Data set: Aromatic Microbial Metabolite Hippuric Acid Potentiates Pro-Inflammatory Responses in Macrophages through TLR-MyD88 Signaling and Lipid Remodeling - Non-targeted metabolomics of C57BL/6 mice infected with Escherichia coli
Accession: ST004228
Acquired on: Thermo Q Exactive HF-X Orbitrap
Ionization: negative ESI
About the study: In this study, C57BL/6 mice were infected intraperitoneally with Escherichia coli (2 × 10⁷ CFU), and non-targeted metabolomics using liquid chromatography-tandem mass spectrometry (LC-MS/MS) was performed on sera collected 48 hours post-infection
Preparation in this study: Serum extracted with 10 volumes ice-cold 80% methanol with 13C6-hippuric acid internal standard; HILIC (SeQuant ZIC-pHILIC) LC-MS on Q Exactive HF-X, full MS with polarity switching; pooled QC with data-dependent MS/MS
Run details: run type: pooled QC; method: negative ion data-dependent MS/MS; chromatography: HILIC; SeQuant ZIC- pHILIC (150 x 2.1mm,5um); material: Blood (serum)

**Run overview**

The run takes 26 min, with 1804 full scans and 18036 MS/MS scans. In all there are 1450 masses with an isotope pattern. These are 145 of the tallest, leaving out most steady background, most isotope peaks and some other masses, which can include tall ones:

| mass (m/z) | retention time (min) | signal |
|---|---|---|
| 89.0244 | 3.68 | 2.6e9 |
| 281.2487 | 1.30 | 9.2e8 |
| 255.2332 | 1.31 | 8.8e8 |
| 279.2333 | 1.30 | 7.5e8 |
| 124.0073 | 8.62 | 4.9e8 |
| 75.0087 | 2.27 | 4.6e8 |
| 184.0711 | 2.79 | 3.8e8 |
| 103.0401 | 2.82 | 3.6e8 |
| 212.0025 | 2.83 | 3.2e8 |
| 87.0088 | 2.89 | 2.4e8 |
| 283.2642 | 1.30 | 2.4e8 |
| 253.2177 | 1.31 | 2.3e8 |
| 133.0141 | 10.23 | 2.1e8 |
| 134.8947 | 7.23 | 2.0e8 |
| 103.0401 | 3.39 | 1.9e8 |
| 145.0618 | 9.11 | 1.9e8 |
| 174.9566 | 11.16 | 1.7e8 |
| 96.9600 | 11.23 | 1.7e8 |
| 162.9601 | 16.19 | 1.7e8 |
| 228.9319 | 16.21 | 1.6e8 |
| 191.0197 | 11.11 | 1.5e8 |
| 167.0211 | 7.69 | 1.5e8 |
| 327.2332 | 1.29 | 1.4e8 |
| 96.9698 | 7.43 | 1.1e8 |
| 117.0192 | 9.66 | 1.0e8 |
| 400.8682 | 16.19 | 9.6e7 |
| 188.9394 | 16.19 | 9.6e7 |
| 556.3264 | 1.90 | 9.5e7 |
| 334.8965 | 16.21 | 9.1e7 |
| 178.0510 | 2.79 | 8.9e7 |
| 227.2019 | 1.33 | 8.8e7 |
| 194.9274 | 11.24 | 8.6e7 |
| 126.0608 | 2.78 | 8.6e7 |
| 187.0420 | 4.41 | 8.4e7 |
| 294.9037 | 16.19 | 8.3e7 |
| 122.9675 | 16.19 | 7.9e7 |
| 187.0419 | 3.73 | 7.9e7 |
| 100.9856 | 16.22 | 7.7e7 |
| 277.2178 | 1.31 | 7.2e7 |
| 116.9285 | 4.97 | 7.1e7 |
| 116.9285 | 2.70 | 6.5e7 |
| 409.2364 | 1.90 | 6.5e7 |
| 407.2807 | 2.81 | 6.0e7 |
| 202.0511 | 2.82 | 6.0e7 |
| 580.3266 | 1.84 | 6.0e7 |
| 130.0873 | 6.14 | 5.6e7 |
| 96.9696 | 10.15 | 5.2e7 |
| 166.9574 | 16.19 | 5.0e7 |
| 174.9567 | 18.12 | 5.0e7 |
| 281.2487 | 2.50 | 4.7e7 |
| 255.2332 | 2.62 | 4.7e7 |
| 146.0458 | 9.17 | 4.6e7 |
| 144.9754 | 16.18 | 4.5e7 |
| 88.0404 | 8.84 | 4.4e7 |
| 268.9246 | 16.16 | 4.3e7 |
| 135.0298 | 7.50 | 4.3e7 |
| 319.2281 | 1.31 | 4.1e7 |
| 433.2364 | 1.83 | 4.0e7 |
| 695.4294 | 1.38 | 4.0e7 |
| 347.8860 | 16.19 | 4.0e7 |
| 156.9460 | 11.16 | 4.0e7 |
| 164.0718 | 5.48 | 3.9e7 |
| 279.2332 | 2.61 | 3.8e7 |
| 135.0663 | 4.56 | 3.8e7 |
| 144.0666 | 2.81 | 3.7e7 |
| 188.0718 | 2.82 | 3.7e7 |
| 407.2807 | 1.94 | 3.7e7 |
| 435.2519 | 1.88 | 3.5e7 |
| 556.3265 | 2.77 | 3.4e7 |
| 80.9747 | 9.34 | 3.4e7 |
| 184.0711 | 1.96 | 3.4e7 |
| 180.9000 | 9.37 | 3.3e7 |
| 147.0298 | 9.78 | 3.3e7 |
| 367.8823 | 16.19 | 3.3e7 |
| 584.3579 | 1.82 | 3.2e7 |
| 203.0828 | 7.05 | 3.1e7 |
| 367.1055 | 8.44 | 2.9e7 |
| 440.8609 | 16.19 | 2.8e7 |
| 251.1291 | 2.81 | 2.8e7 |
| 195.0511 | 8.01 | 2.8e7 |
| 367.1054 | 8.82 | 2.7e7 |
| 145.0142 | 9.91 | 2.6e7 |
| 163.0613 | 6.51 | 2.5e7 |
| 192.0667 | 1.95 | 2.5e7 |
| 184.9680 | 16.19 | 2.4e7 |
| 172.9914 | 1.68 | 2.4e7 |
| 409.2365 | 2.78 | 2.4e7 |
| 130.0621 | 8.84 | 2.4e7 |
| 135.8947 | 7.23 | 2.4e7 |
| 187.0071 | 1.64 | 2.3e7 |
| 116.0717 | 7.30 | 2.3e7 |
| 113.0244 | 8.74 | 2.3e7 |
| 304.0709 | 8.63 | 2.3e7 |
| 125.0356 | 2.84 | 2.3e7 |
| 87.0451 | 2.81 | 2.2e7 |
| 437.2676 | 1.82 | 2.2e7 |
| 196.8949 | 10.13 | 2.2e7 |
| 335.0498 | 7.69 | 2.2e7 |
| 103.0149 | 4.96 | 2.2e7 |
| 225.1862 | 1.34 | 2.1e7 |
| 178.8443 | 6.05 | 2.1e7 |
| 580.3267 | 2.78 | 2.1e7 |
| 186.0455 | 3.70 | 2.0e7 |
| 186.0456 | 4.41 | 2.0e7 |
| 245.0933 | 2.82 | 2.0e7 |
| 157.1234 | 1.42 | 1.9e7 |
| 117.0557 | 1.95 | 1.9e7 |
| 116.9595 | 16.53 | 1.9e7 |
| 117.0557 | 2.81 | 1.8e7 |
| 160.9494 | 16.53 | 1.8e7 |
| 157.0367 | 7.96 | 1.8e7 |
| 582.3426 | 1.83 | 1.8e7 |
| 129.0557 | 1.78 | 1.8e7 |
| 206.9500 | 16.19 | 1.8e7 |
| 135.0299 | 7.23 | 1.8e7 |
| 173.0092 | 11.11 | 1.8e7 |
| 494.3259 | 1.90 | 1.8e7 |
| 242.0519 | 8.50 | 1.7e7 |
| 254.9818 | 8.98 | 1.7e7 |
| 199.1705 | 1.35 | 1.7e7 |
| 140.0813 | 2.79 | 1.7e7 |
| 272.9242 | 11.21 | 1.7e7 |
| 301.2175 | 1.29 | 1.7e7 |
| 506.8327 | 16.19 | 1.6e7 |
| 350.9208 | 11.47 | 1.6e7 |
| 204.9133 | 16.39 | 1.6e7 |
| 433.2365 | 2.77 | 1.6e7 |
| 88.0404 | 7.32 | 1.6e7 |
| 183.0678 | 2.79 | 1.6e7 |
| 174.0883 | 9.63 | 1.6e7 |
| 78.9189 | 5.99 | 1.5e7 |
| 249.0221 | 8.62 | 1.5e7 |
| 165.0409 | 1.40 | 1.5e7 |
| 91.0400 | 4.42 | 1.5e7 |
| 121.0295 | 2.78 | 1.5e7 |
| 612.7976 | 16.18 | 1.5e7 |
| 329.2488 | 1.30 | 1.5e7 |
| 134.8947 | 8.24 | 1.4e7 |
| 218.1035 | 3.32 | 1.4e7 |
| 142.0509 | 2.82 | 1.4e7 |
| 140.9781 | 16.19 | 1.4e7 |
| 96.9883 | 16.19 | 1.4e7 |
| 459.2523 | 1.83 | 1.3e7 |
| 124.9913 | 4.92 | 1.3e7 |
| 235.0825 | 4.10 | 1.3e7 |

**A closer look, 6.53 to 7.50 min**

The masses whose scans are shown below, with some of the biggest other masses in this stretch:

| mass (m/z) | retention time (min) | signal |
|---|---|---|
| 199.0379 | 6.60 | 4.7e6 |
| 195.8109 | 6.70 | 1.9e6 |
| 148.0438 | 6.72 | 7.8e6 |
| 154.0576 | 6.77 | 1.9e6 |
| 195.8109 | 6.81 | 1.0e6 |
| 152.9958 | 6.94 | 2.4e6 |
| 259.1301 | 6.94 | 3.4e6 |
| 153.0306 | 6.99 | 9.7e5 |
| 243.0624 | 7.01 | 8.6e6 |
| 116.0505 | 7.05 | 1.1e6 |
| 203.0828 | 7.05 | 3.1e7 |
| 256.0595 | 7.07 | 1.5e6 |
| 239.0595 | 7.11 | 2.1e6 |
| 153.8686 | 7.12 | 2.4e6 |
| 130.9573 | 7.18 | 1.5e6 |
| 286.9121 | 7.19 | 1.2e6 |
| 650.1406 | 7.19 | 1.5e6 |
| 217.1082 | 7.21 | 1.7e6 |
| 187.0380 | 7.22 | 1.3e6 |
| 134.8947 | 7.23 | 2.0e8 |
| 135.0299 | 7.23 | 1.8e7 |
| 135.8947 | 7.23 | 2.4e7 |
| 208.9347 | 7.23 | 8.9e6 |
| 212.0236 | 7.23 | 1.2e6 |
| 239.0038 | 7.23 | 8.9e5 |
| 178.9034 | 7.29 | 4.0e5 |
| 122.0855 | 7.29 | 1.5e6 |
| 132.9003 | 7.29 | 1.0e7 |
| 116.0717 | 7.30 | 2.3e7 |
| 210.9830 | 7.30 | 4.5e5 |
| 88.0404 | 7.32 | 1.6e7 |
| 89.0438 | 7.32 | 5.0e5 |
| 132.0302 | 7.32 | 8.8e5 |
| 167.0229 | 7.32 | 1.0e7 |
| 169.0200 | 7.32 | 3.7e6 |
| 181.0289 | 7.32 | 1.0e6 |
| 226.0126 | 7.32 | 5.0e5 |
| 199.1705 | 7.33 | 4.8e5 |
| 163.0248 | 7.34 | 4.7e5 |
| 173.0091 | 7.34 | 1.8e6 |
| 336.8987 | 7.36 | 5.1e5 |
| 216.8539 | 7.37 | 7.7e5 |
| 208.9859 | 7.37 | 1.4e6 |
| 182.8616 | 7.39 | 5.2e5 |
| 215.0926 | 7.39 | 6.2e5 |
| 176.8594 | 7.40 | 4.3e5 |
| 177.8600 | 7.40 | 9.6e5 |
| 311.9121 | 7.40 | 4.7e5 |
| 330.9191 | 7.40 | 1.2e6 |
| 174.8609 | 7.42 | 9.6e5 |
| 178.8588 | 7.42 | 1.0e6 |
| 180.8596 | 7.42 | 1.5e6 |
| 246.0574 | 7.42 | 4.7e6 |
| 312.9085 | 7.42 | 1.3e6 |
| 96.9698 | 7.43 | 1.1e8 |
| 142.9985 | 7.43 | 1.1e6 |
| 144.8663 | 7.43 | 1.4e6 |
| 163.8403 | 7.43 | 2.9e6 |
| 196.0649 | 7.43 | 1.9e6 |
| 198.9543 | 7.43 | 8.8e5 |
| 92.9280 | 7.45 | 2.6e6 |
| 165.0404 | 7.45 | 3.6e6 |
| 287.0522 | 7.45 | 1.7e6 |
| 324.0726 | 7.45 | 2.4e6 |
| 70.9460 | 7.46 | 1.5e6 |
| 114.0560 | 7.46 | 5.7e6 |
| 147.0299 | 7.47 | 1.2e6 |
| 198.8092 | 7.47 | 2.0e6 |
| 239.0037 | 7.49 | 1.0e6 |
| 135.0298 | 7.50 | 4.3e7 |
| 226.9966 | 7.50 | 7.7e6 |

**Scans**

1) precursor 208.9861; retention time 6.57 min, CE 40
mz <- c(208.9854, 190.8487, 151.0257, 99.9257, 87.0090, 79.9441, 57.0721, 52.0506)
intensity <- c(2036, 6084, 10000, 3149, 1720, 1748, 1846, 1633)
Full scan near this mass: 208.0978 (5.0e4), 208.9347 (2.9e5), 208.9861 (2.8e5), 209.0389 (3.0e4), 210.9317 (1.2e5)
Ion formula probably C6H6ClO6-. This ion alone may not settle the call. Much of the strong signal is not assigned to this ion. The spectrum may be mixed.

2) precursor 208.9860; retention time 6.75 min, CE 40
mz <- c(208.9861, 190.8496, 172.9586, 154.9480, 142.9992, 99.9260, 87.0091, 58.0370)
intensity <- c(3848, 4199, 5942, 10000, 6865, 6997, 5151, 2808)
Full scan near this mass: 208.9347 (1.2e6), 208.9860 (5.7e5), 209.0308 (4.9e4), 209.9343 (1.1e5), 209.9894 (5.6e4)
Ion formula probably C6H6ClO6-. This ion alone may not settle the call. Much of the strong signal is not assigned to this ion. The spectrum may be mixed.

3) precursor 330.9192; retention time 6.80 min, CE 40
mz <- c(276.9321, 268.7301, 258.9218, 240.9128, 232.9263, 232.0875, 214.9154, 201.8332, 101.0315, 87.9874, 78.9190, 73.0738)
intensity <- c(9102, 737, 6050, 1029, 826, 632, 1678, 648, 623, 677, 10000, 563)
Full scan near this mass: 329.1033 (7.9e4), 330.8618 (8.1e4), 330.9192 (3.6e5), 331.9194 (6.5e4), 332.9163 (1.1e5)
Likely inorganic or metal-containing ion. (p = 0.80)

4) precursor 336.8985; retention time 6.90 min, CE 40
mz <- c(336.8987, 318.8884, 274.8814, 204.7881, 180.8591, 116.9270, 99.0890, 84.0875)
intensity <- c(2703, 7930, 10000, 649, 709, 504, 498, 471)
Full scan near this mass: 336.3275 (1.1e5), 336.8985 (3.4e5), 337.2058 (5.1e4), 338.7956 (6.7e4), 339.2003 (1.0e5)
Likely inorganic or metal-containing ion. A better scan would help confirm this. (p = 0.78)

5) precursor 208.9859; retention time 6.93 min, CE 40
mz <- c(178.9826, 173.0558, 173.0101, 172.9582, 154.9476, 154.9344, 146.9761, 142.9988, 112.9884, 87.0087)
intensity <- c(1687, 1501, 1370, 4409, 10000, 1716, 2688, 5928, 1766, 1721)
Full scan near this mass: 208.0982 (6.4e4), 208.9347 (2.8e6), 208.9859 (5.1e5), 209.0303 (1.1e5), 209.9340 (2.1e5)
Ion formula probably C6H6ClO6-. This ion alone may not settle the call. Much of the strong signal is not assigned to this ion. The spectrum may be mixed.

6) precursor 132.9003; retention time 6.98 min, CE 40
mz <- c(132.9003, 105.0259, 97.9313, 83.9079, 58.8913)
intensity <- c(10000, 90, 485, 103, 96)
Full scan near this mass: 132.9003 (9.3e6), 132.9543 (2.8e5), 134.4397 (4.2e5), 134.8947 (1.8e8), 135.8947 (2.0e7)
Likely inorganic or metal-containing ion. (p = 0.65)

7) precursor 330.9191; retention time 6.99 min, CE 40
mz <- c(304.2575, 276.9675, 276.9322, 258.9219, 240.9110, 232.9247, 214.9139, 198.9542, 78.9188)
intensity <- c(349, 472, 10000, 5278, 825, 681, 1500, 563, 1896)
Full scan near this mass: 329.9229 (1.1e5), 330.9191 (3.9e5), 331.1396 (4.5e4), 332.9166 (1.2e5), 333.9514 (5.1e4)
Likely inorganic or metal-containing ion. (p = 0.80)

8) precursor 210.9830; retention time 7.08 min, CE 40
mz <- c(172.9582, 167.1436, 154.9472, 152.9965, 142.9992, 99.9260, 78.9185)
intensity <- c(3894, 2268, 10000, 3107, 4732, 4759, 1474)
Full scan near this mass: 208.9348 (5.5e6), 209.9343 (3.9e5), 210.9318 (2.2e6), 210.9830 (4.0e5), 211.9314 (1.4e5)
Likely inorganic or metal-containing ion. (p = 0.65) The spectrum may be mixed.

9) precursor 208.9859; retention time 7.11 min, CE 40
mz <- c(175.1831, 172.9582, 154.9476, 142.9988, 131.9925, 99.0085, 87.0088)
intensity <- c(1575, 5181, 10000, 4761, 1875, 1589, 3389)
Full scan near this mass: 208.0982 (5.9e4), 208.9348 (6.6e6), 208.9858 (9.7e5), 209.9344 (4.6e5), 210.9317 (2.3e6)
Composition C6H6ClO6-; not identified further. This ion alone may not settle the call. Much of the strong signal is not assigned to this ion. The spectrum may be mixed.

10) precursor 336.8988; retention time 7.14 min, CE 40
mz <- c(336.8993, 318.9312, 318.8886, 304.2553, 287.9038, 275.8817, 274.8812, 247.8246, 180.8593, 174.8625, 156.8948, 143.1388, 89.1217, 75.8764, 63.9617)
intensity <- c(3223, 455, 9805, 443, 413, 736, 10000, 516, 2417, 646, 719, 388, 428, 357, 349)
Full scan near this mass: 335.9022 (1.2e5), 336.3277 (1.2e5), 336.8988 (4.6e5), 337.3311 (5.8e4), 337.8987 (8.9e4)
Likely inorganic or metal-containing ion. (p = 0.80)

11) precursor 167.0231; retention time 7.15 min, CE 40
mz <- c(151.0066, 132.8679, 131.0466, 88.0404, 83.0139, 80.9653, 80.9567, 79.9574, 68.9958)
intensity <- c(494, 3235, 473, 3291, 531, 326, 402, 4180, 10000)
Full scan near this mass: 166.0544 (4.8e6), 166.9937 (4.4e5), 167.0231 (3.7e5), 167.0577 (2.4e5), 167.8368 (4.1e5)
Composition C4H8ClN2O3-; not identified further. A better scan would help confirm this. Much of the strong signal is not assigned to this ion. The spectrum may be mixed.

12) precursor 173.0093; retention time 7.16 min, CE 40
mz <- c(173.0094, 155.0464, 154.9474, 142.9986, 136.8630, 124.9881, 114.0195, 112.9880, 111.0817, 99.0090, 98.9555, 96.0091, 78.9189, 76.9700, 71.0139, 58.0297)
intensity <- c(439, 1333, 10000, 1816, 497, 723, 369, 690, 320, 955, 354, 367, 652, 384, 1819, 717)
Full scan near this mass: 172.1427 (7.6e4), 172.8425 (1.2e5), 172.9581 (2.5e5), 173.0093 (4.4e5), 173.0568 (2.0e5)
Likely Dehydroascorbic acid, O=C1OC(C(O)CO)C(=O)C1=O (C6H6O6, [M-H]-). Much of the strong signal is not assigned to this ion. The spectrum may be mixed.

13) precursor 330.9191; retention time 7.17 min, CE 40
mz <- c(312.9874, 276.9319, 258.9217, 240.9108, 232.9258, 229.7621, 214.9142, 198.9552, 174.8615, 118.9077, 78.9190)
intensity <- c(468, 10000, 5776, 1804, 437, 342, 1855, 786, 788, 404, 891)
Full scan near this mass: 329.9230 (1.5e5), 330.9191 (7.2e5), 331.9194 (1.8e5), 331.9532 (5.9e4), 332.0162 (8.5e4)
Likely inorganic or metal-containing ion. (p = 0.80)

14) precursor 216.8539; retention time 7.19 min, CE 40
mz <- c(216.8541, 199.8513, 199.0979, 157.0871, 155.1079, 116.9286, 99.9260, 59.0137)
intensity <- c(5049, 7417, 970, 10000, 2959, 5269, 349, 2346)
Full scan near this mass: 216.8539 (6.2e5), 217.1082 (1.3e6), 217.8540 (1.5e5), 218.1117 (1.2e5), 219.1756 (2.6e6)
Likely inorganic or metal-containing ion. A better scan would help confirm this. (p = 0.78) The spectrum may be mixed.

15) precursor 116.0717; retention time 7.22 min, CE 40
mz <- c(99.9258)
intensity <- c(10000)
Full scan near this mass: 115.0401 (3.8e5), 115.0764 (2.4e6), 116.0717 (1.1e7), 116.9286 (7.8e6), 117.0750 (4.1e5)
Composition C5H10NO2-; not identified further. A better scan would help confirm this. Much of the strong signal is not assigned to this ion.

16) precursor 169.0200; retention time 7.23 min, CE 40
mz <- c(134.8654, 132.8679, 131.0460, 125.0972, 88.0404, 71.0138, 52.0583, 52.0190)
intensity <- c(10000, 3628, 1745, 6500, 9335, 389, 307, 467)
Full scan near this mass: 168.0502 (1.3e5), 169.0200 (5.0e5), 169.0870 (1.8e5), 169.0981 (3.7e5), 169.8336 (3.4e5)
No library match. Formula: undetermined. The spectrum may be mixed.

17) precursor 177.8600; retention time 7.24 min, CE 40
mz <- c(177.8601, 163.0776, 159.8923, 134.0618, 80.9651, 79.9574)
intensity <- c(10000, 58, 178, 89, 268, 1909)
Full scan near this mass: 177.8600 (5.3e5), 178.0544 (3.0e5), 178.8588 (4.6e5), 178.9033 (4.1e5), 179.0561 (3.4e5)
Likely inorganic or metal-containing ion. (p = 0.80)

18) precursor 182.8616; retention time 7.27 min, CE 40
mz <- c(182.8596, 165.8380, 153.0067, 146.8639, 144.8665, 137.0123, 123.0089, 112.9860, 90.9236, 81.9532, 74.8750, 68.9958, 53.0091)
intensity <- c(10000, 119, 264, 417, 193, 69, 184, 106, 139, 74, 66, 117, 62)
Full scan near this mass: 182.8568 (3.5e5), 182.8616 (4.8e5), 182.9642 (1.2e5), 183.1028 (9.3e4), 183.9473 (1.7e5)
Likely inorganic or metal-containing ion. (p = 0.80) The spectrum may be mixed.

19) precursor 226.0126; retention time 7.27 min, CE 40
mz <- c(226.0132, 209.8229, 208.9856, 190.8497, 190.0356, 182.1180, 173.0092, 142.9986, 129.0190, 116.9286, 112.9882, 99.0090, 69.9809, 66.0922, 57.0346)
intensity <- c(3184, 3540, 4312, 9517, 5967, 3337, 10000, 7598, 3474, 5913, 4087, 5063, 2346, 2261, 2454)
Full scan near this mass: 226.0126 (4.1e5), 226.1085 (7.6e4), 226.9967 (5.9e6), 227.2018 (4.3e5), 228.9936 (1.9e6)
Ion formula probably C6H9ClNO6-. A better scan would help confirm this. (p = 0.78).
Ranked candidates for C6H9NO6 [M+Cl]-:
- Isosorbide mononitrate, O=[N+]([O-])OC1COC2C(O)COC12 (0.23)
- none of these (0.77)
Peak formulas, by exact mass:
- 226.0132 C6H9ClNO6- precursor
- 208.9856 C6H6ClO6- loss of NH3
- 190.0356 C6H8NO6- loss of HCl
- 142.9986 C5H3O5-
- 129.0190 C5H5O4- loss of CH4ClNO2
- 112.9882 C4HO4-
- 99.0090 C4H3O3-
- 57.0346 C3H5O-

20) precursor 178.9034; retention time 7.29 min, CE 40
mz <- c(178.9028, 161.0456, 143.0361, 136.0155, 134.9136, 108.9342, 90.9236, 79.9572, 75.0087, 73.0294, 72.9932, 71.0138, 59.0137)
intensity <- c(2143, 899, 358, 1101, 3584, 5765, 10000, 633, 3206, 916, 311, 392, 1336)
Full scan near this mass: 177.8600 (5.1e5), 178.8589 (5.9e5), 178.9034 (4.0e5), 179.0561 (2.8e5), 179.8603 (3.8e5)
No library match. Formula: undetermined. Precursor loses CO2 to 134.9136. The spectrum may be mixed.

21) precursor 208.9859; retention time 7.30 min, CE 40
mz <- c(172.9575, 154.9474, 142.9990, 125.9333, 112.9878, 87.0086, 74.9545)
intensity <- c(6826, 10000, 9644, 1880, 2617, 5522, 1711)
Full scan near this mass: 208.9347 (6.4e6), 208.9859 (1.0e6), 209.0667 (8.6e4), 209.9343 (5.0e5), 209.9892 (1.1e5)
Elutes with scan 12, and the two masses fit one molecule, C6H6O6, as [M-H]- there and [M+Cl]- here. The ion is then C6H6ClO6-.

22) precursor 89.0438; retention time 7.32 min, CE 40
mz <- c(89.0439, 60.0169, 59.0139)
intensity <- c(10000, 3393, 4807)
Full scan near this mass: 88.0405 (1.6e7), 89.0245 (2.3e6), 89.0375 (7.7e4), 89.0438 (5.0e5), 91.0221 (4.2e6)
C3H6NO2-; most likely C3H7NO2 as [M-H]-. No structure assigned. What was isolated is the M+1 isotope of that ion. (p = 0.77) The spectrum may be mixed.

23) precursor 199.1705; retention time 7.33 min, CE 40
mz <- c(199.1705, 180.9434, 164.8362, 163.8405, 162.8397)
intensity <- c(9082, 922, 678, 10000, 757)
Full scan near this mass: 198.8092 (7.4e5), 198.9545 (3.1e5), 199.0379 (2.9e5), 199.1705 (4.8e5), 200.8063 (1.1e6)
Ion formula probably C12H23O2-. The spectrum may be mixed.

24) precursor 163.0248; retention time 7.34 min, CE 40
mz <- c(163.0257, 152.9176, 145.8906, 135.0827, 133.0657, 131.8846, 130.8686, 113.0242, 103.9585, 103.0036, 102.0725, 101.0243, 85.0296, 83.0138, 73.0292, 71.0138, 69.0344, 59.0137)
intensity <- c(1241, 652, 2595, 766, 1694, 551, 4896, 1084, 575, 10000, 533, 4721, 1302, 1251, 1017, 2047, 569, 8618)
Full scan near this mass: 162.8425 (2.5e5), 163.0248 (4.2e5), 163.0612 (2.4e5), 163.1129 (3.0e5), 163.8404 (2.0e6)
Ion formula probably C5H7O6-. This ion alone may not settle the call. (p = 0.83) The spectrum may be mixed.
Peak formulas, by exact mass:
- 163.0257 C5H7O6- precursor
- 103.0036 C3H3O4- loss of C2H4O2
- 101.0243 C4H5O3- loss of CH2O3
- 85.0296 C4H5O2- loss of CH2O4
- 83.0138 C4H3O2- loss of CH4O4
- 73.0292 C3H5O2- loss of C2H2O4
- 71.0138 C3H3O2- loss of C2H4O4
- 59.0137 C2H3O2-

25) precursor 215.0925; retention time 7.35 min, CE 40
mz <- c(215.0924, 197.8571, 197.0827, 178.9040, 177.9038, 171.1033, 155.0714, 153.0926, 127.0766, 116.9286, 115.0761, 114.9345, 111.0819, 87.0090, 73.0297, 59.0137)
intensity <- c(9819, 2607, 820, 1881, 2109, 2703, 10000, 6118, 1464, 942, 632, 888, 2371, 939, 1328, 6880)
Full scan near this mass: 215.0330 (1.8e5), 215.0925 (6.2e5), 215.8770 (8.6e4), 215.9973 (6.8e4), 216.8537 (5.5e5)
Composition C10H15O5-; not identified further. (p = 1.00).
Peak formulas, by exact mass:
- 215.0924 C10H15O5- precursor
- 197.0827 C10H13O4- loss of H2O
- 171.1033 C9H15O3- loss of CO2
- 155.0714 C8H11O3- loss of C2H4O2
- 153.0926 C9H13O2- loss of CH2O3
- 127.0766 C7H11O2- loss of C3H4O3
- 115.0761 C6H11O2-
- 111.0819 C7H11O-
- 87.0090 C3H3O3-
- 73.0297 C3H5O2-
- 59.0137 C2H3O2-

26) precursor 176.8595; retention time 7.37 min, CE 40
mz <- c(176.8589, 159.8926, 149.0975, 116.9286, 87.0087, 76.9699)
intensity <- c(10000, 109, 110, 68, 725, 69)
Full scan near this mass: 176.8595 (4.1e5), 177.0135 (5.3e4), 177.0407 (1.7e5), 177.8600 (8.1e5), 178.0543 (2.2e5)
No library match. Formula: undetermined.

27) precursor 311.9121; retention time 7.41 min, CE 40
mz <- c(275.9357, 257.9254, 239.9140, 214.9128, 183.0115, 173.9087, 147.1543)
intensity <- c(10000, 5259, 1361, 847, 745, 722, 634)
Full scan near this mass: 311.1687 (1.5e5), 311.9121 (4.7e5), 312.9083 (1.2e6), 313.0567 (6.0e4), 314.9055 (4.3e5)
Likely inorganic or metal-containing ion. (p = 0.65)

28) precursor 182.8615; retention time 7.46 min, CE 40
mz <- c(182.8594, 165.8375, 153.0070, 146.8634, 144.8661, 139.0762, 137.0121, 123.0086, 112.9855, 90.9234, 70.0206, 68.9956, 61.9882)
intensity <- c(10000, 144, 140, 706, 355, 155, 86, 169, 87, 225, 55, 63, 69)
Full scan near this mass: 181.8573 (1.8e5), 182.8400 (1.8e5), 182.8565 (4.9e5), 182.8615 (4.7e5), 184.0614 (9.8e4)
Likely inorganic or metal-containing ion. (p = 0.80) The spectrum may be mixed.

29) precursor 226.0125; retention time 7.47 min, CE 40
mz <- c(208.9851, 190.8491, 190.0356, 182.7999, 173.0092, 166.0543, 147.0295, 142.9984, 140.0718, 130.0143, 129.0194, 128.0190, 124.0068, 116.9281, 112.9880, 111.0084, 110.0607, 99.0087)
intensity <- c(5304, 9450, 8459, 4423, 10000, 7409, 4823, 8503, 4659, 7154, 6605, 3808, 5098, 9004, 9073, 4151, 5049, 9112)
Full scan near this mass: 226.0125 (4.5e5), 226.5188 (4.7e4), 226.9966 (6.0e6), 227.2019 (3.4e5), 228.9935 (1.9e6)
Ion formula probably C6H9ClNO6-. (p = 0.79).
Peak formulas, by exact mass:
- 208.9851 C6H6ClO6- loss of NH3
- 190.0356 C6H8NO6- loss of HCl
- 147.0295 C5H7O5- loss of CH2ClNO
- 142.9984 C5H3O5-
- 130.0143 C4H4NO4- loss of C2H5ClO2
- 129.0194 C5H5O4- loss of CH4ClNO2
- 112.9880 C4HO4-
- 111.0084 C5H3O3-
- 99.0087 C4H3O3-

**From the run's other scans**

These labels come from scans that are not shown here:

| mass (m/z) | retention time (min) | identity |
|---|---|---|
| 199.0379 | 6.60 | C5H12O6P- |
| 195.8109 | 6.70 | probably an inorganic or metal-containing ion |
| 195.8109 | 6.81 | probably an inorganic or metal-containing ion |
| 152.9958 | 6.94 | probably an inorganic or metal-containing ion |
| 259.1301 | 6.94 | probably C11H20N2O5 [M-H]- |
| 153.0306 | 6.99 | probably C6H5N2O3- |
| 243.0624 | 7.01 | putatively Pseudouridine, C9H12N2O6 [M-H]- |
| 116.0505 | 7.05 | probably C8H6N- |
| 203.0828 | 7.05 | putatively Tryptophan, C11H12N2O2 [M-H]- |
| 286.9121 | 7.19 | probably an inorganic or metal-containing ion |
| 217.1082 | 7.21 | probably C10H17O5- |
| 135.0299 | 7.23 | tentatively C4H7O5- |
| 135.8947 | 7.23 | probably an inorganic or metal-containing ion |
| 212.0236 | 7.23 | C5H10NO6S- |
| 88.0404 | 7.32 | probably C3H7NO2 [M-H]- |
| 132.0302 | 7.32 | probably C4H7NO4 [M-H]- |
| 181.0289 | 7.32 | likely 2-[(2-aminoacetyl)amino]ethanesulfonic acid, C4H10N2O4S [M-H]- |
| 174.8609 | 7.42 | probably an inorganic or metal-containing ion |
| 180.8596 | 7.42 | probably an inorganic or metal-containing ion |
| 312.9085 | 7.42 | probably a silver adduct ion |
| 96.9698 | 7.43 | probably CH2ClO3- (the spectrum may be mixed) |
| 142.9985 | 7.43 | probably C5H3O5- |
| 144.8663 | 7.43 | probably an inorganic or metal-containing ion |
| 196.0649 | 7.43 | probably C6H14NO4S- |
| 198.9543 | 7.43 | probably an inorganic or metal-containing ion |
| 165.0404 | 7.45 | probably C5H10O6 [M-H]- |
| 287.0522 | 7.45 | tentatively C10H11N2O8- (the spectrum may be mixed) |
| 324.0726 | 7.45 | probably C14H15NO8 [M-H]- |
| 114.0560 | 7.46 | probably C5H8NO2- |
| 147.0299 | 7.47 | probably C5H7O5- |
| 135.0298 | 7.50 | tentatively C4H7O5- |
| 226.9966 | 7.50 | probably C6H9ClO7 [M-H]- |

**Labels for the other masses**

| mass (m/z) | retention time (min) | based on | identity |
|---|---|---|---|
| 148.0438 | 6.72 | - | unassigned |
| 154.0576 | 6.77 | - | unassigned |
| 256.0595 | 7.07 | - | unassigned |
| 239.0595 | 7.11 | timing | probably [M+Cl]- of the molecule that gives 203.0828 (putatively Tryptophan) |
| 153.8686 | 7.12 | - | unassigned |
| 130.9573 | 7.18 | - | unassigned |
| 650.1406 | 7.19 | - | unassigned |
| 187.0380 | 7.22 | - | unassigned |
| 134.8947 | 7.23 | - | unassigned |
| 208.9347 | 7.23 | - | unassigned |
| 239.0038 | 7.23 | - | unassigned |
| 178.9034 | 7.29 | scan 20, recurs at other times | unassigned (perhaps background, or a peak's tail) |
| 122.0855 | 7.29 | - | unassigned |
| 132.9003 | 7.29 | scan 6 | probably an inorganic or metal-containing ion |
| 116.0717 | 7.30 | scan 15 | probably C5H10NO2- (the spectrum may be mixed) |
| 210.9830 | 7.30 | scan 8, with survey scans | probably an isotope peak of 208.9859 |
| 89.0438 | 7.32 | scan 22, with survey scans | probably an isotope peak of 88.0404 |
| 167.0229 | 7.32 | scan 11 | probably C4H8ClN2O3- (the spectrum may be mixed) |
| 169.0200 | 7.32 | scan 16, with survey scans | probably an isotope peak of 167.0229 |
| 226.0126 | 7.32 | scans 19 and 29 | tentatively C6H9ClNO6- |
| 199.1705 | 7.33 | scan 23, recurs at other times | tentatively C12H23O2- (the spectrum may be mixed) (perhaps background, or a peak's tail) |
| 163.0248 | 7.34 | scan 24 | tentatively C5H7O6- (the spectrum may be mixed) |
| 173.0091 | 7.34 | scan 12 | likely Dehydroascorbic acid, C6H6O6 [M-H]- (the spectrum may be mixed) |
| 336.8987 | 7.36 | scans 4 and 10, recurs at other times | probably an inorganic or metal-containing ion (perhaps background, or a peak's tail) |
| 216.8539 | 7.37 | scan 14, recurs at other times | probably an inorganic or metal-containing ion (perhaps background, or a peak's tail) |
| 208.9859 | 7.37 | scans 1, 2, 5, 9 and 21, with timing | probably [M+Cl]- of the molecule that gives 173.0091 (likely Dehydroascorbic acid) |
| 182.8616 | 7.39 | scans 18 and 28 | probably an inorganic or metal-containing ion |
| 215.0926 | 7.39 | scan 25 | C10H15O5- |
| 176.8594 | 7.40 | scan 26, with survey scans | probably an isotope peak of 174.8609 |
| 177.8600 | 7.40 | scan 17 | probably an inorganic or metal-containing ion |
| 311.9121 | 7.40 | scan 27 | probably an inorganic or metal-containing ion |
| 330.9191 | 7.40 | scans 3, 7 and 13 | probably an inorganic or metal-containing ion |
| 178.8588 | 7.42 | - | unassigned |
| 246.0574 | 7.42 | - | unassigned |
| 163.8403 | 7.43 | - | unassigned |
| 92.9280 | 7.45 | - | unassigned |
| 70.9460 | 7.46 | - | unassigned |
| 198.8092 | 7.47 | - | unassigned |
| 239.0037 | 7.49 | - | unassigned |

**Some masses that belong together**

- At 7.05 min, 2 masses probably come from one molecule, putatively Tryptophan (C11H12N2O2): 203.0828 [M-H]- and 239.0595 [M+Cl]-.
- At 7.34 min, 2 masses probably come from one molecule, likely Dehydroascorbic acid (C6H6O6): 173.0091 [M-H]- and 208.9859 [M+Cl]-.